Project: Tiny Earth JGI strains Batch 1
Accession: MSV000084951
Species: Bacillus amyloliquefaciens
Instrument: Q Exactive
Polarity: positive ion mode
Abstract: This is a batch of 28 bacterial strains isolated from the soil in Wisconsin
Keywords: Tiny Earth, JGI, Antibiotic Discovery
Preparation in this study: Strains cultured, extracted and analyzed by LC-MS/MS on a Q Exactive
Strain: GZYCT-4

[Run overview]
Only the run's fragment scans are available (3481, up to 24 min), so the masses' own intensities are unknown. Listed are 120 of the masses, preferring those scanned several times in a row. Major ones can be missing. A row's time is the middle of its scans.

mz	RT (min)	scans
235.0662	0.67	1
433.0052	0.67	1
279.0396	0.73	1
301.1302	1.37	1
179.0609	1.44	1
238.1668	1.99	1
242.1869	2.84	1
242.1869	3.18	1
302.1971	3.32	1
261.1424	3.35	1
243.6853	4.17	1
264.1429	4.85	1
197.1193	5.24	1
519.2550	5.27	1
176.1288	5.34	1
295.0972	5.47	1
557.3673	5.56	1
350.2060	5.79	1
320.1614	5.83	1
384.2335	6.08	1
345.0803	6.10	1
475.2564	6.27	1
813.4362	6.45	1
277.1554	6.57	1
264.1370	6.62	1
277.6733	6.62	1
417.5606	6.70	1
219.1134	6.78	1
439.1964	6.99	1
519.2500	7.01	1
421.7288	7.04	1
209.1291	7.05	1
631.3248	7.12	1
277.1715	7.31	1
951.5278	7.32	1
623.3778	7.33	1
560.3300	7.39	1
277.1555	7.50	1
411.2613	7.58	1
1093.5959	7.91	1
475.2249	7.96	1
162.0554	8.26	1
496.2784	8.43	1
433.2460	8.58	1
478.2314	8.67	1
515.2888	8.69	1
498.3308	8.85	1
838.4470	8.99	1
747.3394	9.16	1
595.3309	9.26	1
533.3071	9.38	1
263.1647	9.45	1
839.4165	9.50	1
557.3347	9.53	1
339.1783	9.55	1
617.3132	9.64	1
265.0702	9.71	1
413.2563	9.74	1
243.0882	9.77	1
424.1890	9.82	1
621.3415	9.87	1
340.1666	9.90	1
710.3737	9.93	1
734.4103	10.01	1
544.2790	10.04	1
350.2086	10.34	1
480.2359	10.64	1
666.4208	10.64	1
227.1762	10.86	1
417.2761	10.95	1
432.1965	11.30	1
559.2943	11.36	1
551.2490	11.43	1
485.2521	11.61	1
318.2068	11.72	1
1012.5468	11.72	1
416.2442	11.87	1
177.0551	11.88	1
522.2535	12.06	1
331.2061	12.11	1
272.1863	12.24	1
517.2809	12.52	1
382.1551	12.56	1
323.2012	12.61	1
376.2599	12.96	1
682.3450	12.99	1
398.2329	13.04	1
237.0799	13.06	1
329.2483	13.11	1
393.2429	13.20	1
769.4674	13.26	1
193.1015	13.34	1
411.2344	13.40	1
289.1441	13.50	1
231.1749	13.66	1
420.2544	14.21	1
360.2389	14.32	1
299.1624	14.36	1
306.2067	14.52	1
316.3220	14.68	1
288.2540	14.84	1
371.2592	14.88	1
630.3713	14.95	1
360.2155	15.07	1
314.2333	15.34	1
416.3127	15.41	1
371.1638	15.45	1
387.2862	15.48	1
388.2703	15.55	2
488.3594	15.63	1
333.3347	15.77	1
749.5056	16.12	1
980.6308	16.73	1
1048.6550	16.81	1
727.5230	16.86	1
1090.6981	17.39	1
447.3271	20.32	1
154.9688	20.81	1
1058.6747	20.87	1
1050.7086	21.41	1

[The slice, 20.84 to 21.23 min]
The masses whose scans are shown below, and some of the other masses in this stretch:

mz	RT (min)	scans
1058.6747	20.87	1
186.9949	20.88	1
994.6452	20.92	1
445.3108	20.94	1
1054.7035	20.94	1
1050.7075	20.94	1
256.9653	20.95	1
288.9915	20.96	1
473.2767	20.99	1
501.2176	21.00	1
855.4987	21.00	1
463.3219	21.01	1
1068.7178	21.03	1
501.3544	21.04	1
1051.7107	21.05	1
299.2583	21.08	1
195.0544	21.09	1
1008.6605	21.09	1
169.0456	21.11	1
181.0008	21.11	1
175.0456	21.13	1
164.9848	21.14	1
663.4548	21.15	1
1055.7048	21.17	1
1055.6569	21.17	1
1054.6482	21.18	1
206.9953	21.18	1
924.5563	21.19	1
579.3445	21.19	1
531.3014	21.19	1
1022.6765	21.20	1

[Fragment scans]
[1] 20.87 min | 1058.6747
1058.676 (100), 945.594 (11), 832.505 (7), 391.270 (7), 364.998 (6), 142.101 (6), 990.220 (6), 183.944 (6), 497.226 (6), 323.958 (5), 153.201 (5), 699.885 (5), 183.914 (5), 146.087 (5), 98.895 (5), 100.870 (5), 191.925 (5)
Surfactin C, CC(C)CCCCCCCCCC1CC(O)=NC(CCC(=O)O)C(O)=NC(CC(C)C)C(O)=NC(CC(C)C)C(O)=NC(C(C)C)C(O)=NC(CC(=O)O)C(O)=NC(CC(C)C)C(O)=NC(CC(C)C)C(=O)O1 or a close isomer (C53H93N7O13, [M+Na]+).

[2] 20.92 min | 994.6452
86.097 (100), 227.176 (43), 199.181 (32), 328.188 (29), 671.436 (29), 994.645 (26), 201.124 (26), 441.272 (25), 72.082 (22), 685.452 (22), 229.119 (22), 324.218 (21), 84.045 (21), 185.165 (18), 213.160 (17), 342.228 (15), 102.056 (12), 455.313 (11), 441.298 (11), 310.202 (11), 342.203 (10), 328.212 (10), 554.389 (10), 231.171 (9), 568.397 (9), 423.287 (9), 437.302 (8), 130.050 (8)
[M+H]+ of C50H87N7O13; a weak lead is CC(C)CCCCCCCC1CC(=O)NC(CCC(=O)O)C(=O)NC(CC(C)C)C(=O)NC(CC(C)C)C(=O)NC(C(C)C)C(=O)NC(CC(=O)O)C(=O)NC(CC(C)C)C(=O)NC(C(C)C)C(=O)O1 or something close to it.
Fragment ions: 994.645 = precursor | 568.397 = C30H54N3O7+ | 554.389 = C23H52N7O8+ | 455.313 = C24H43N2O6+ | 423.287 = C23H39N2O5+ | 342.228 = C18H32NO5+ | 342.203 = C16H28N3O5+ | 328.212 = C17H30NO5+ | 328.188 = C15H26N3O5+ | 324.218 = C18H30NO4+ | 310.202 = C17H28NO4+ | 231.171 = C11H23N2O3+ | 229.119 = C10H17N2O4+ | 227.176 = C12H23N2O2+ | 213.160 = C11H21N2O2+ | 201.124 = C9H17N2O3+ | 199.181 = C11H23N2O+ | 185.165 = C10H21N2O+ | 130.050 = C5H8NO3+ | 102.056 = C4H8NO2+ | 86.097 = C5H12N+ | 84.045 = C4H6NO+ | 72.082 = C4H10N+
Candidates for C50H87N7O13 [M+H]+, with the chance of each: 0.27 CC(C)CCCCCCCC1CC(=O)NC(CCC(=O)O)C(=O)NC(CC(C)C)C(=O)NC(CC(C)C)C(=O)NC(C(C)C)C(=O)NC(CC(=O)O)C(=O)NC(CC(C)C)C(=O)NC(C(C)C)C(=O)O1 | 0.12 CCC(C)CCCCCCC1CC(=O)NC(CCC(=O)O)C(=O)NC(CC(C)C)C(=O)NC(CC(C)C)C(=O)NC(C(C)C)C(=O)NC(CC(=O)O)C(=O)NC(CC(C)C)C(=O)NC(C(C)C)C(=O)O1 | 0.05 Lipopeptide NO, CC(C)CCCCCCC1CC(=O)NC(CCC(=O)O)C(=O)NC(CC(C)C)C(=O)NC(CC(C)C)C(=O)NC(C(C)C)C(=O)NC(CC(=O)O)C(=O)NC(CC(C)C)C(=O)NC(CC(C)C)C(=O)O1 | 0.56 none of these

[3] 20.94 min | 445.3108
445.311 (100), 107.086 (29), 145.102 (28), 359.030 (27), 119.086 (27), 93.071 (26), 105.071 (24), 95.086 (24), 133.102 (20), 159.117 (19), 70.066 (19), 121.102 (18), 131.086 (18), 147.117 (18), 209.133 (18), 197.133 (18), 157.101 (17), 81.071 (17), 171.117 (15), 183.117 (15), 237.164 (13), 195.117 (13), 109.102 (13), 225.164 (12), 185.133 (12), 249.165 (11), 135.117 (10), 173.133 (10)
Fragments with one fitting formula: 173.133 C13H17+, 171.117 C13H15+, 159.117 C12H15+, 157.101 C12H13+, 147.117 C11H15+, 145.102 C11H13+, 135.117 C10H15+, 133.102 C10H13+, 131.086 C10H11+, 121.102 C9H13+, 119.086 C9H11+, 109.102 C8H13+, 107.086 C8H11+, 105.071 C8H9+, 95.086 C7H11+, 93.071 C7H9+.

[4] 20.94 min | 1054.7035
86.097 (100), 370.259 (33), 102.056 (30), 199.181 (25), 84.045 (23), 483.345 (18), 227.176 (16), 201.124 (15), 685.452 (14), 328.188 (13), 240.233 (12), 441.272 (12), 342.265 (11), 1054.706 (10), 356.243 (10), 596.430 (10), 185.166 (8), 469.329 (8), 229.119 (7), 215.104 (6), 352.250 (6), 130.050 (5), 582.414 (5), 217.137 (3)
The ion is C53H96N7O14+.
Fragment ions: 1054.706 = precursor | 469.329 = C25H45N2O6+ | 370.259 = C20H36NO5+ | 352.250 = C20H34NO4+ | 342.265 = C19H36NO4+ | 328.188 = C15H26N3O5+ | 240.233 = C15H30NO+ | 229.119 = C10H17N2O4+ | 227.176 = C12H23N2O2+ | 201.124 = C9H17N2O3+ | 199.181 = C11H23N2O+ | 185.166 = C10H21N2O+ | 130.050 = C5H8NO3+ | 102.056 = C4H8NO2+ | 86.097 = C5H12N+ | 84.045 = C4H6NO+

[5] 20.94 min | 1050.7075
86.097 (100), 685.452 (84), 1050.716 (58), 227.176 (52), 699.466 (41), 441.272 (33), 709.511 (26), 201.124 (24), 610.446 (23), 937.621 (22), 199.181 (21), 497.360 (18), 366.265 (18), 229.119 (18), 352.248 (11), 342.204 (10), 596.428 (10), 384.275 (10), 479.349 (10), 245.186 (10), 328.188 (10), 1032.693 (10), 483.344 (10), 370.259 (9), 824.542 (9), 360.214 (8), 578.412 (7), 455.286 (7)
[M+H]+ of C54H95N7O13; probably Surfactin D, CC(C)CCCCCCCCCCC1CC(=O)NC(CCC(=O)O)C(=O)NC(CC(C)C)C(=O)NC(CC(C)C)C(=O)NC(C(C)C)C(=O)NC(CC(=O)O)C(=O)NC(CC(C)C)C(=O)NC(CC(C)C)C(=O)O1 or a near isomer.
Fragment ions: 1050.716 = precursor | 824.542 = C42H74N5O11+ | 596.428 = C32H58N3O7+ | 483.344 = C26H47N2O6+ | 479.349 = C27H47N2O5+ | 455.286 = C21H43O10+ | 384.275 = C21H38NO5+ | 366.265 = C21H36NO4+ | 360.214 = C16H30N3O6+ | 352.248 = C16H30N7O2+ | 342.204 = C16H28N3O5+ | 245.186 = C12H25N2O3+ | 229.119 = C10H17N2O4+ | 227.176 = C12H23N2O2+ | 201.124 = C9H17N2O3+ | 199.181 = C11H23N2O+ | 86.097 = C5H12N+
Candidates for C54H95N7O13 [M+H]+, with the chance of each: 0.15 Surfactin D, CC(C)CCCCCCCCCCC1CC(=O)NC(CCC(=O)O)C(=O)NC(CC(C)C)C(=O)NC(CC(C)C)C(=O)NC(C(C)C)C(=O)NC(CC(=O)O)C(=O)NC(CC(C)C)C(=O)NC(CC(C)C)C(=O)O1 | 0.04 CCCCCCCCCCCCCC1CC(=O)NC(CCC(=O)O)C(=O)NC(CC(C)C)C(=O)NC(CC(C)C)C(=O)NC(C(C)C)C(=O)NC(CC(=O)O)C(=O)NC(CC(C)C)C(=O)NC(CC(C)C)C(=O)O1 (in silico) | 0.03 CCC(C)CCCCCCCCC1CC(=O)NC(CCC(=O)OC)C(=O)NC(CC(C)C)C(=O)NC(CC(C)C)C(=O)NC(C(C)C)C(=O)NC(CC(=O)O)C(=O)NC(CC(C)C)C(=O)NC(CC(C)C)C(=O)O1 | 0.78 none of these

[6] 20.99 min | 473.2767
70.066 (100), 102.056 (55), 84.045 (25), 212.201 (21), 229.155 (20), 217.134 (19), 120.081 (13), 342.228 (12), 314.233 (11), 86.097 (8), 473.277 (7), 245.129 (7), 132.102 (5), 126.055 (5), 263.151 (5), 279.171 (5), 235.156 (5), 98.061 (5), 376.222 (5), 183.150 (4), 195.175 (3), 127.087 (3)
Ion formula probably C25H37N4O5+. This spectrum alone may not be enough to confirm it.
Fragment ions: 473.277 = precursor | 342.228 = C18H32NO5+ | 314.233 = C17H32NO4+ | 279.171 = C15H23N2O3+ | 263.151 = C13H19N4O2+ | 245.129 = C14H17N2O2+ | 235.156 = C12H19N4O+ | 229.155 = C11H21N2O3+ | 217.134 = C13H17N2O+ | 212.201 = C13H26NO+ | 132.102 = C6H14NO2+ | 126.055 = C6H8NO2+ | 120.081 = C8H10N+ | 102.056 = C4H8NO2+ | 98.061 = C5H8NO+ | 86.097 = C5H12N+ | 84.045 = C4H6NO+ | 70.066 = C4H8N+

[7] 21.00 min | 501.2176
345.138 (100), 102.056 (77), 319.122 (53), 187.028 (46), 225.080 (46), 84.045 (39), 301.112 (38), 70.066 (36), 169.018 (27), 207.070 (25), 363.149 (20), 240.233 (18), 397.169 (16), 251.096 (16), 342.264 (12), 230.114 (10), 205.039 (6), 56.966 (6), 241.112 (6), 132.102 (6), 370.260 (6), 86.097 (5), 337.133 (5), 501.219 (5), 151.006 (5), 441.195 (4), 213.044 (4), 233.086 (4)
Fragments with one fitting formula: 132.102 C6H14NO2+, 102.056 C4H8NO2+, 86.097 C5H12N+, 84.045 C4H6NO+.

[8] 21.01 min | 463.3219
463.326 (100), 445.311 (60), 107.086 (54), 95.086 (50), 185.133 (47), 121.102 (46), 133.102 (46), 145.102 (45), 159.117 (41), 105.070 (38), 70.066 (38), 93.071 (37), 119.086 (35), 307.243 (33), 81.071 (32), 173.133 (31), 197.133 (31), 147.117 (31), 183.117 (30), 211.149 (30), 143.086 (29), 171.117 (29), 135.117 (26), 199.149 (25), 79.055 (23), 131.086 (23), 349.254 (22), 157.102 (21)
Losses from the precursor: H2O to 445.311. Fragments with one fitting formula: 173.133 C13H17+, 171.117 C13H15+, 159.117 C12H15+, 157.102 C12H13+, 147.117 C11H15+, 145.102 C11H13+, 143.086 C11H11+, 135.117 C10H15+, 133.102 C10H13+, 131.086 C10H11+, 121.102 C9H13+, 119.086 C9H11+, 107.086 C8H11+, 105.070 C8H9+, 95.086 C7H11+, 93.071 C7H9+, 79.055 C6H7+.

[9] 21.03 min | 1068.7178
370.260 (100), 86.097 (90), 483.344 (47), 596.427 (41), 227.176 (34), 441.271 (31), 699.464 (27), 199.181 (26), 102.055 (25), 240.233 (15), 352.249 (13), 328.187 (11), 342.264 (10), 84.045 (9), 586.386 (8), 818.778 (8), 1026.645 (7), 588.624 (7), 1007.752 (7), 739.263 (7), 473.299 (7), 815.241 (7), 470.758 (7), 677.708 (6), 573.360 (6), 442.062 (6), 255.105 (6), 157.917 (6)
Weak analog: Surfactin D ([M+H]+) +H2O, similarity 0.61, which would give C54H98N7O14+. Fragments with one fitting formula: 102.055 C4H8NO2+, 86.097 C5H12N+.

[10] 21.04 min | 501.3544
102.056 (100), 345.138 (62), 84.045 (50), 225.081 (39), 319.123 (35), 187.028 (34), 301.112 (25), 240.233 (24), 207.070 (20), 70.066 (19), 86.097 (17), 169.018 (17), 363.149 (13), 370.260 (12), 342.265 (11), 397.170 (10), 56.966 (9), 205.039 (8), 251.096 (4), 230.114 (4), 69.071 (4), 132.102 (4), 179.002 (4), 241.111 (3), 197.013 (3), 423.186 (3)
Likely formula C26H48N2O7 ([M+H]+, ion C26H49N2O7+).

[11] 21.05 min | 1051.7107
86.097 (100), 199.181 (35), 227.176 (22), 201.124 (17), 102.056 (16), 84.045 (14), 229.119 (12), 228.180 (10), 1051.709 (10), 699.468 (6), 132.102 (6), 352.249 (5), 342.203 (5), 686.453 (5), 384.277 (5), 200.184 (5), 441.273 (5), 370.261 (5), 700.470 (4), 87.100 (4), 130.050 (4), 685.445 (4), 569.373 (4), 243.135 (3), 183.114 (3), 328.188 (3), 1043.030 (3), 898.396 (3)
[M+H]+ of C54H95N7O13; probably Surfactin D, CC(C)CCCCCCCCCCC1CC(=O)NC(CCC(=O)O)C(=O)NC(CC(C)C)C(=O)NC(CC(C)C)C(=O)NC(C(C)C)C(=O)NC(CC(=O)O)C(=O)NC(CC(C)C)C(=O)NC(CC(C)C)C(=O)O1 or a near isomer. The selected precursor is its M+1 isotope peak.

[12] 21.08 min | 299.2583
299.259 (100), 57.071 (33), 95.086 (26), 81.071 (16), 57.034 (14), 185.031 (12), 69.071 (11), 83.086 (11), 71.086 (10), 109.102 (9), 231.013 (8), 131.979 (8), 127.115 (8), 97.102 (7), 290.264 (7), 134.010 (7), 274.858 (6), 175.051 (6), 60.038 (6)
Likely the lipid MG 15:0 (C18H36O4, [M+H-H2O]+).
Fragment ions: 299.259 = precursor | 109.102 = C8H13+ | 97.102 = C7H13+ | 95.086 = C7H11+ | 83.086 = C6H11+ | 81.071 = C6H9+ | 71.086 = C5H11+ | 69.071 = C5H9+ | 57.071 = C4H9+ | 57.034 = C3H5O+

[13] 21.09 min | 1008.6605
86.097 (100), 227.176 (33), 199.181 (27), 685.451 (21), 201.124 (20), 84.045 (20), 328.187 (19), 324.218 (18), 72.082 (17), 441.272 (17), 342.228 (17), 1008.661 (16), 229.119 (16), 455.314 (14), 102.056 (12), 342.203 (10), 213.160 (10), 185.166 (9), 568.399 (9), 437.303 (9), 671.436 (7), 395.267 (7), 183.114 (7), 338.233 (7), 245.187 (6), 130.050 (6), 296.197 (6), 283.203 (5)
Likely formula C51H89N7O13 ([M+H]+, ion C51H90N7O13+). Likely class: Peptidomimetics.
Fragment ions: 1008.661 = precursor | 437.303 = C24H41N2O5+ | 395.267 = C20H35N4O4+ | 342.228 = C18H32NO5+ | 342.203 = C16H28N3O5+ | 338.233 = C19H32NO4+ | 328.187 = C15H26N3O5+ | 324.218 = C18H30NO4+ | 296.197 = C15H26N3O3+ | 283.203 = C15H27N2O3+ | 245.187 = C12H25N2O3+ | 229.119 = C10H17N2O4+ | 227.176 = C12H23N2O2+ | 213.160 = C11H21N2O2+ | 201.124 = C9H17N2O3+ | 199.181 = C11H23N2O+ | 185.166 = C10H21N2O+ | 183.114 = C9H15N2O2+ | 130.050 = C5H8NO3+ | 102.056 = C4H8NO2+ | 86.097 = C5H12N+ | 84.045 = C4H6NO+ | 72.082 = C4H10N+

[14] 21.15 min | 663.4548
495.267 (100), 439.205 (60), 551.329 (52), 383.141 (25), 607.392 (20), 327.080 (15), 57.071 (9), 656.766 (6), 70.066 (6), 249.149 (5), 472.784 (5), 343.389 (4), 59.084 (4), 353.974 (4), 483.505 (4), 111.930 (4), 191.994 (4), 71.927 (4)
[M+H]+ of C42H63O4P; probably Tris(2,4-di-tert-butylphenyl)phosphate, CC(C)(C)c1ccc(OP(=O)(Oc2ccc(C(C)(C)C)cc2C(C)(C)C)Oc2ccc(C(C)(C)C)cc2C(C)(C)C)c(C(C)(C)C)c1 or a near isomer.
Fragment ions: 607.392 = C38H56O4P+ | 495.267 = C30H40O4P+ | 439.205 = C26H32O4P+ | 383.141 = C22H24O4P+ | 327.080 = C18H16O4P+ | 57.071 = C4H9+
Candidates for C42H63O4P [M+H]+, with the chance of each: 0.30 Tris(2,4-di-tert-butylphenyl)phosphate, CC(C)(C)c1ccc(OP(=O)(Oc2ccc(C(C)(C)C)cc2C(C)(C)C)Oc2ccc(C(C)(C)C)cc2C(C)(C)C)c(C(C)(C)C)c1 | 0.05 tris(3,5-ditert-butylphenyl) phosphate, CC(C)(C)c1cc(OP(=O)(Oc2cc(C(C)(C)C)cc(C(C)(C)C)c2)Oc2cc(C(C)(C)C)cc(C(C)(C)C)c2)cc(C(C)(C)C)c1 | 0.05 tris[2-(2,4,4-trimethylpentan-2-yl)phenyl] phosphate, CC(C)(C)CC(C)(C)c1ccccc1OP(=O)(Oc1ccccc1C(C)(C)CC(C)(C)C)Oc1ccccc1C(C)(C)CC(C)(C)C | 0.60 none of these

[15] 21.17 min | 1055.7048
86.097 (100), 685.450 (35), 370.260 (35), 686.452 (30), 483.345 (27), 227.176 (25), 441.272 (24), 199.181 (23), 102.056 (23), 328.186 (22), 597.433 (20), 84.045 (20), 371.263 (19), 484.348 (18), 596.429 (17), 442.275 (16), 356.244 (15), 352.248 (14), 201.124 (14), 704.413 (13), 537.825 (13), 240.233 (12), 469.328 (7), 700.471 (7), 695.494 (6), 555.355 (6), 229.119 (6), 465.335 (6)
Fragments with one fitting formula: 102.056 C4H8NO2+, 86.097 C5H12N+, 84.045 C4H6NO+.

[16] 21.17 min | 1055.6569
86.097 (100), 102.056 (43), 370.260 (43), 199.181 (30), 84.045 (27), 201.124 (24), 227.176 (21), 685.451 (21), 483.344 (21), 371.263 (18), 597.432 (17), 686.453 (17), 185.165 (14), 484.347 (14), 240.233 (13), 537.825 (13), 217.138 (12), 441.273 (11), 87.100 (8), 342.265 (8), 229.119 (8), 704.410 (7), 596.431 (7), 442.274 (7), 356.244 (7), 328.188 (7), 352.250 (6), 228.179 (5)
Fragments with one fitting formula: 102.056 C4H8NO2+, 86.097 C5H12N+, 84.045 C4H6NO+.

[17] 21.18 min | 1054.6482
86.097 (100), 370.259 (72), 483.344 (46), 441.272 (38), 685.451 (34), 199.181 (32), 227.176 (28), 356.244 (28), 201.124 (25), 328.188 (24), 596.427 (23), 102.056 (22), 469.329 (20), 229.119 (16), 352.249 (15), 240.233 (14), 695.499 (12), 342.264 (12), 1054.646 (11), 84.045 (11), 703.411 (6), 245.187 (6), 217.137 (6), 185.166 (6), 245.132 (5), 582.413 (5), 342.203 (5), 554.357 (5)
Fragments with one fitting formula: 102.056 C4H8NO2+, 86.097 C5H12N+, 84.045 C4H6NO+.

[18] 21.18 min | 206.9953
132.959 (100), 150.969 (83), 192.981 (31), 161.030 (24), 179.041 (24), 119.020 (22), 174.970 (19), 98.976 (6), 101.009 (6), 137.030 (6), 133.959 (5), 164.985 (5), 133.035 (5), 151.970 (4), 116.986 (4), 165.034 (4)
Likely inorganic or metal-containing ion.

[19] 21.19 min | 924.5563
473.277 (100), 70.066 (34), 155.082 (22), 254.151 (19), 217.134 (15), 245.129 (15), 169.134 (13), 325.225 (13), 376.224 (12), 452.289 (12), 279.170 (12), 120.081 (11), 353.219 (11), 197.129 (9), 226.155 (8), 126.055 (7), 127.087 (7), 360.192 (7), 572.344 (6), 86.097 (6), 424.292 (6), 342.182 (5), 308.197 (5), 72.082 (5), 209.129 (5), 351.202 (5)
Ion formula probably C47H74N9O10+.
Fragment ions: 572.344 = C29H50NO10+ | 376.224 = C20H30N3O4+ | 360.192 = C19H26N3O4+ | 342.182 = C19H24N3O3+ | 325.225 = C16H29N4O3+ | 308.197 = C16H26N3O3+ | 279.170 = C13H21N5O2+• | 254.151 = C12H20N3O3+ | 245.129 = C14H17N2O2+ | 226.155 = C11H20N3O2+ | 217.134 = C13H17N2O+ | 209.129 = C11H17N2O2+ | 197.129 = C10H17N2O2+ | 169.134 = C9H17N2O+ | 155.082 = C7H11N2O2+ | 127.087 = C6H11N2O+ | 126.055 = C6H8NO2+ | 120.081 = C8H10N+ | 86.097 = C5H12N+ | 72.082 = C4H10N+ | 70.066 = C4H8N+

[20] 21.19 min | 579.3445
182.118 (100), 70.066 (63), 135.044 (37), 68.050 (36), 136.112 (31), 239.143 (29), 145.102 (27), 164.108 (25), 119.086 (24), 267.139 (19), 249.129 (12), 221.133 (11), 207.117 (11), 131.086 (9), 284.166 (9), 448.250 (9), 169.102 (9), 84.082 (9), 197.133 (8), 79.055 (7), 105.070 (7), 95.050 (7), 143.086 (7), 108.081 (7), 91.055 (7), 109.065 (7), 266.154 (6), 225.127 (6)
Ion formula probably C34H47N2O6+.
Fragment ions: 448.250 = C28H34NO4+ | 284.166 = C18H22NO2+ | 267.139 = C18H19O2+ | 249.129 = C18H17O+ | 239.143 = C17H19O+ | 221.133 = C17H17+ | 207.117 = C16H15+ | 197.133 = C15H17+ | 182.118 = C10H16NO2+ | 169.102 = C13H13+ | 164.108 = C10H14NO+ | 145.102 = C11H13+ | 143.086 = C11H11+ | 136.112 = C9H14N+ | 135.044 = C8H7O2+ | 131.086 = C10H11+ | 119.086 = C9H11+ | 109.065 = C7H9O+ | 108.081 = C7H10N+ | 105.070 = C8H9+ | 95.050 = C6H7O+ | 91.055 = C7H7+ | 84.082 = C5H10N+ | 79.055 = C6H7+ | 70.066 = C4H8N+ | 68.050 = C4H6N+

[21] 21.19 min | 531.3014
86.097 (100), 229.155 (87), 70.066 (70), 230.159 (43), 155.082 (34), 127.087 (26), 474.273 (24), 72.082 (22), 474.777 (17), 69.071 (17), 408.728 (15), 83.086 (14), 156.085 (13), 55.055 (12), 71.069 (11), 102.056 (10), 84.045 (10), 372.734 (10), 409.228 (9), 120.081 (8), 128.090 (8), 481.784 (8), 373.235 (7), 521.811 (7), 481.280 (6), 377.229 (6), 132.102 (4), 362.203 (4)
Likely formula C27H39N5O6 ([M+H]+, ion C27H40N5O6+). The selected precursor is its M+1 isotope peak.

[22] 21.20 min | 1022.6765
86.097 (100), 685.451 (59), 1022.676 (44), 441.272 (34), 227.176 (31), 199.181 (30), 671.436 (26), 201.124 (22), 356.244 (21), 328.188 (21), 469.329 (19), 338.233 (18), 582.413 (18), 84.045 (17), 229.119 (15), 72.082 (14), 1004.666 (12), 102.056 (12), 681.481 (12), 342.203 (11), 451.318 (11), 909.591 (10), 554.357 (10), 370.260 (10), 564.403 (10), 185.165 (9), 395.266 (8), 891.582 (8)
Likely formula C52H91N7O13 ([M+H]+, ion C52H92N7O13+). Likely class: Peptidomimetics.
Fragment ions: 1022.676 = precursor | 1004.666 = C52H90N7O12+ | 891.582 = C46H79N6O11+ | 469.329 = C25H45N2O6+ | 451.318 = C25H43N2O5+ | 370.260 = C20H36NO5+ | 356.244 = C19H34NO5+ | 342.203 = C16H28N3O5+ | 338.233 = C19H32NO4+ | 328.188 = C15H26N3O5+ | 229.119 = C10H17N2O4+ | 227.176 = C12H23N2O2+ | 201.124 = C9H17N2O3+ | 199.181 = C11H23N2O+ | 185.165 = C10H21N2O+ | 102.056 = C4H8NO2+ | 86.097 = C5H12N+ | 84.045 = C4H6NO+ | 72.082 = C4H10N+

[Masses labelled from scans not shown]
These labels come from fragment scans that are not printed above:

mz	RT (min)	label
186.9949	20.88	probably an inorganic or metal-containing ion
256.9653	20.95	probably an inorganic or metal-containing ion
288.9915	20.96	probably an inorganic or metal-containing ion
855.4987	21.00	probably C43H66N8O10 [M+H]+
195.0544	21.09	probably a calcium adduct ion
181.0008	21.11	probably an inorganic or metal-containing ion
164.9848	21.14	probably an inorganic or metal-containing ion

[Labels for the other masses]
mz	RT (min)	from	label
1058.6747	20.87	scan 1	likely Surfactin C or an isomer, C53H93N7O13 [M+Na]+
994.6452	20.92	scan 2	tentatively CC(C)CCCCCCCC1CC(=O)NC(CCC(=O)O)C(=O)NC(CC(C)C)C(=O)NC(CC(C)C)C(=O)NC(C(C)C)C(=O)NC(CC(=O)O)C(=O)NC(CC(C)C)C(=O)NC(C(C)C)C(=O)O1 or an isomer, C50H87N7O13 [M+H]+
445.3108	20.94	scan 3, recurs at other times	unlabelled (perhaps background, or a peak's tail)
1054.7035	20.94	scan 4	C53H96N7O14+
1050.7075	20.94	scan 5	likely Surfactin D or an isomer, C54H95N7O13 [M+H]+
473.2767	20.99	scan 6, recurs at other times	tentatively C25H37N4O5+ (perhaps background, or a peak's tail)
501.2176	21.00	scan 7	unlabelled
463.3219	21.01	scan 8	unlabelled
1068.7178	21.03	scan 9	unlabelled
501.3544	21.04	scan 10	probably C26H48N2O7 [M+H]+
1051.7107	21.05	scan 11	perhaps an isotope peak of C54H96N7O13+
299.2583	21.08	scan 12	likely MG 15:0, C18H36O4 [M+H-H2O]+
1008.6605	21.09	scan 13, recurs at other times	probably C51H89N7O13 [M+H]+ (perhaps background, or a peak's tail)
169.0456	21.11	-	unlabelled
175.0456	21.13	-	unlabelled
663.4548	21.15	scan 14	likely Tris(2,4-di-tert-butylphenyl)phosphate or an isomer, C42H63O4P [M+H]+, usually a lab contaminant
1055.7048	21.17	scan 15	unlabelled
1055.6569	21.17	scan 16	unlabelled
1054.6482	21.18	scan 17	unlabelled
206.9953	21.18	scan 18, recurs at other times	probably an inorganic or metal-containing ion (perhaps background, or a peak's tail)
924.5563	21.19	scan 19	tentatively C47H74N9O10+
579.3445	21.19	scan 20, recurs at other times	tentatively C34H47N2O6+ (perhaps background, or a peak's tail)
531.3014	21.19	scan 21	perhaps an isotope peak of C27H40N5O6+
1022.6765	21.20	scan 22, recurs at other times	probably C52H91N7O13 [M+H]+ (perhaps background, or a peak's tail)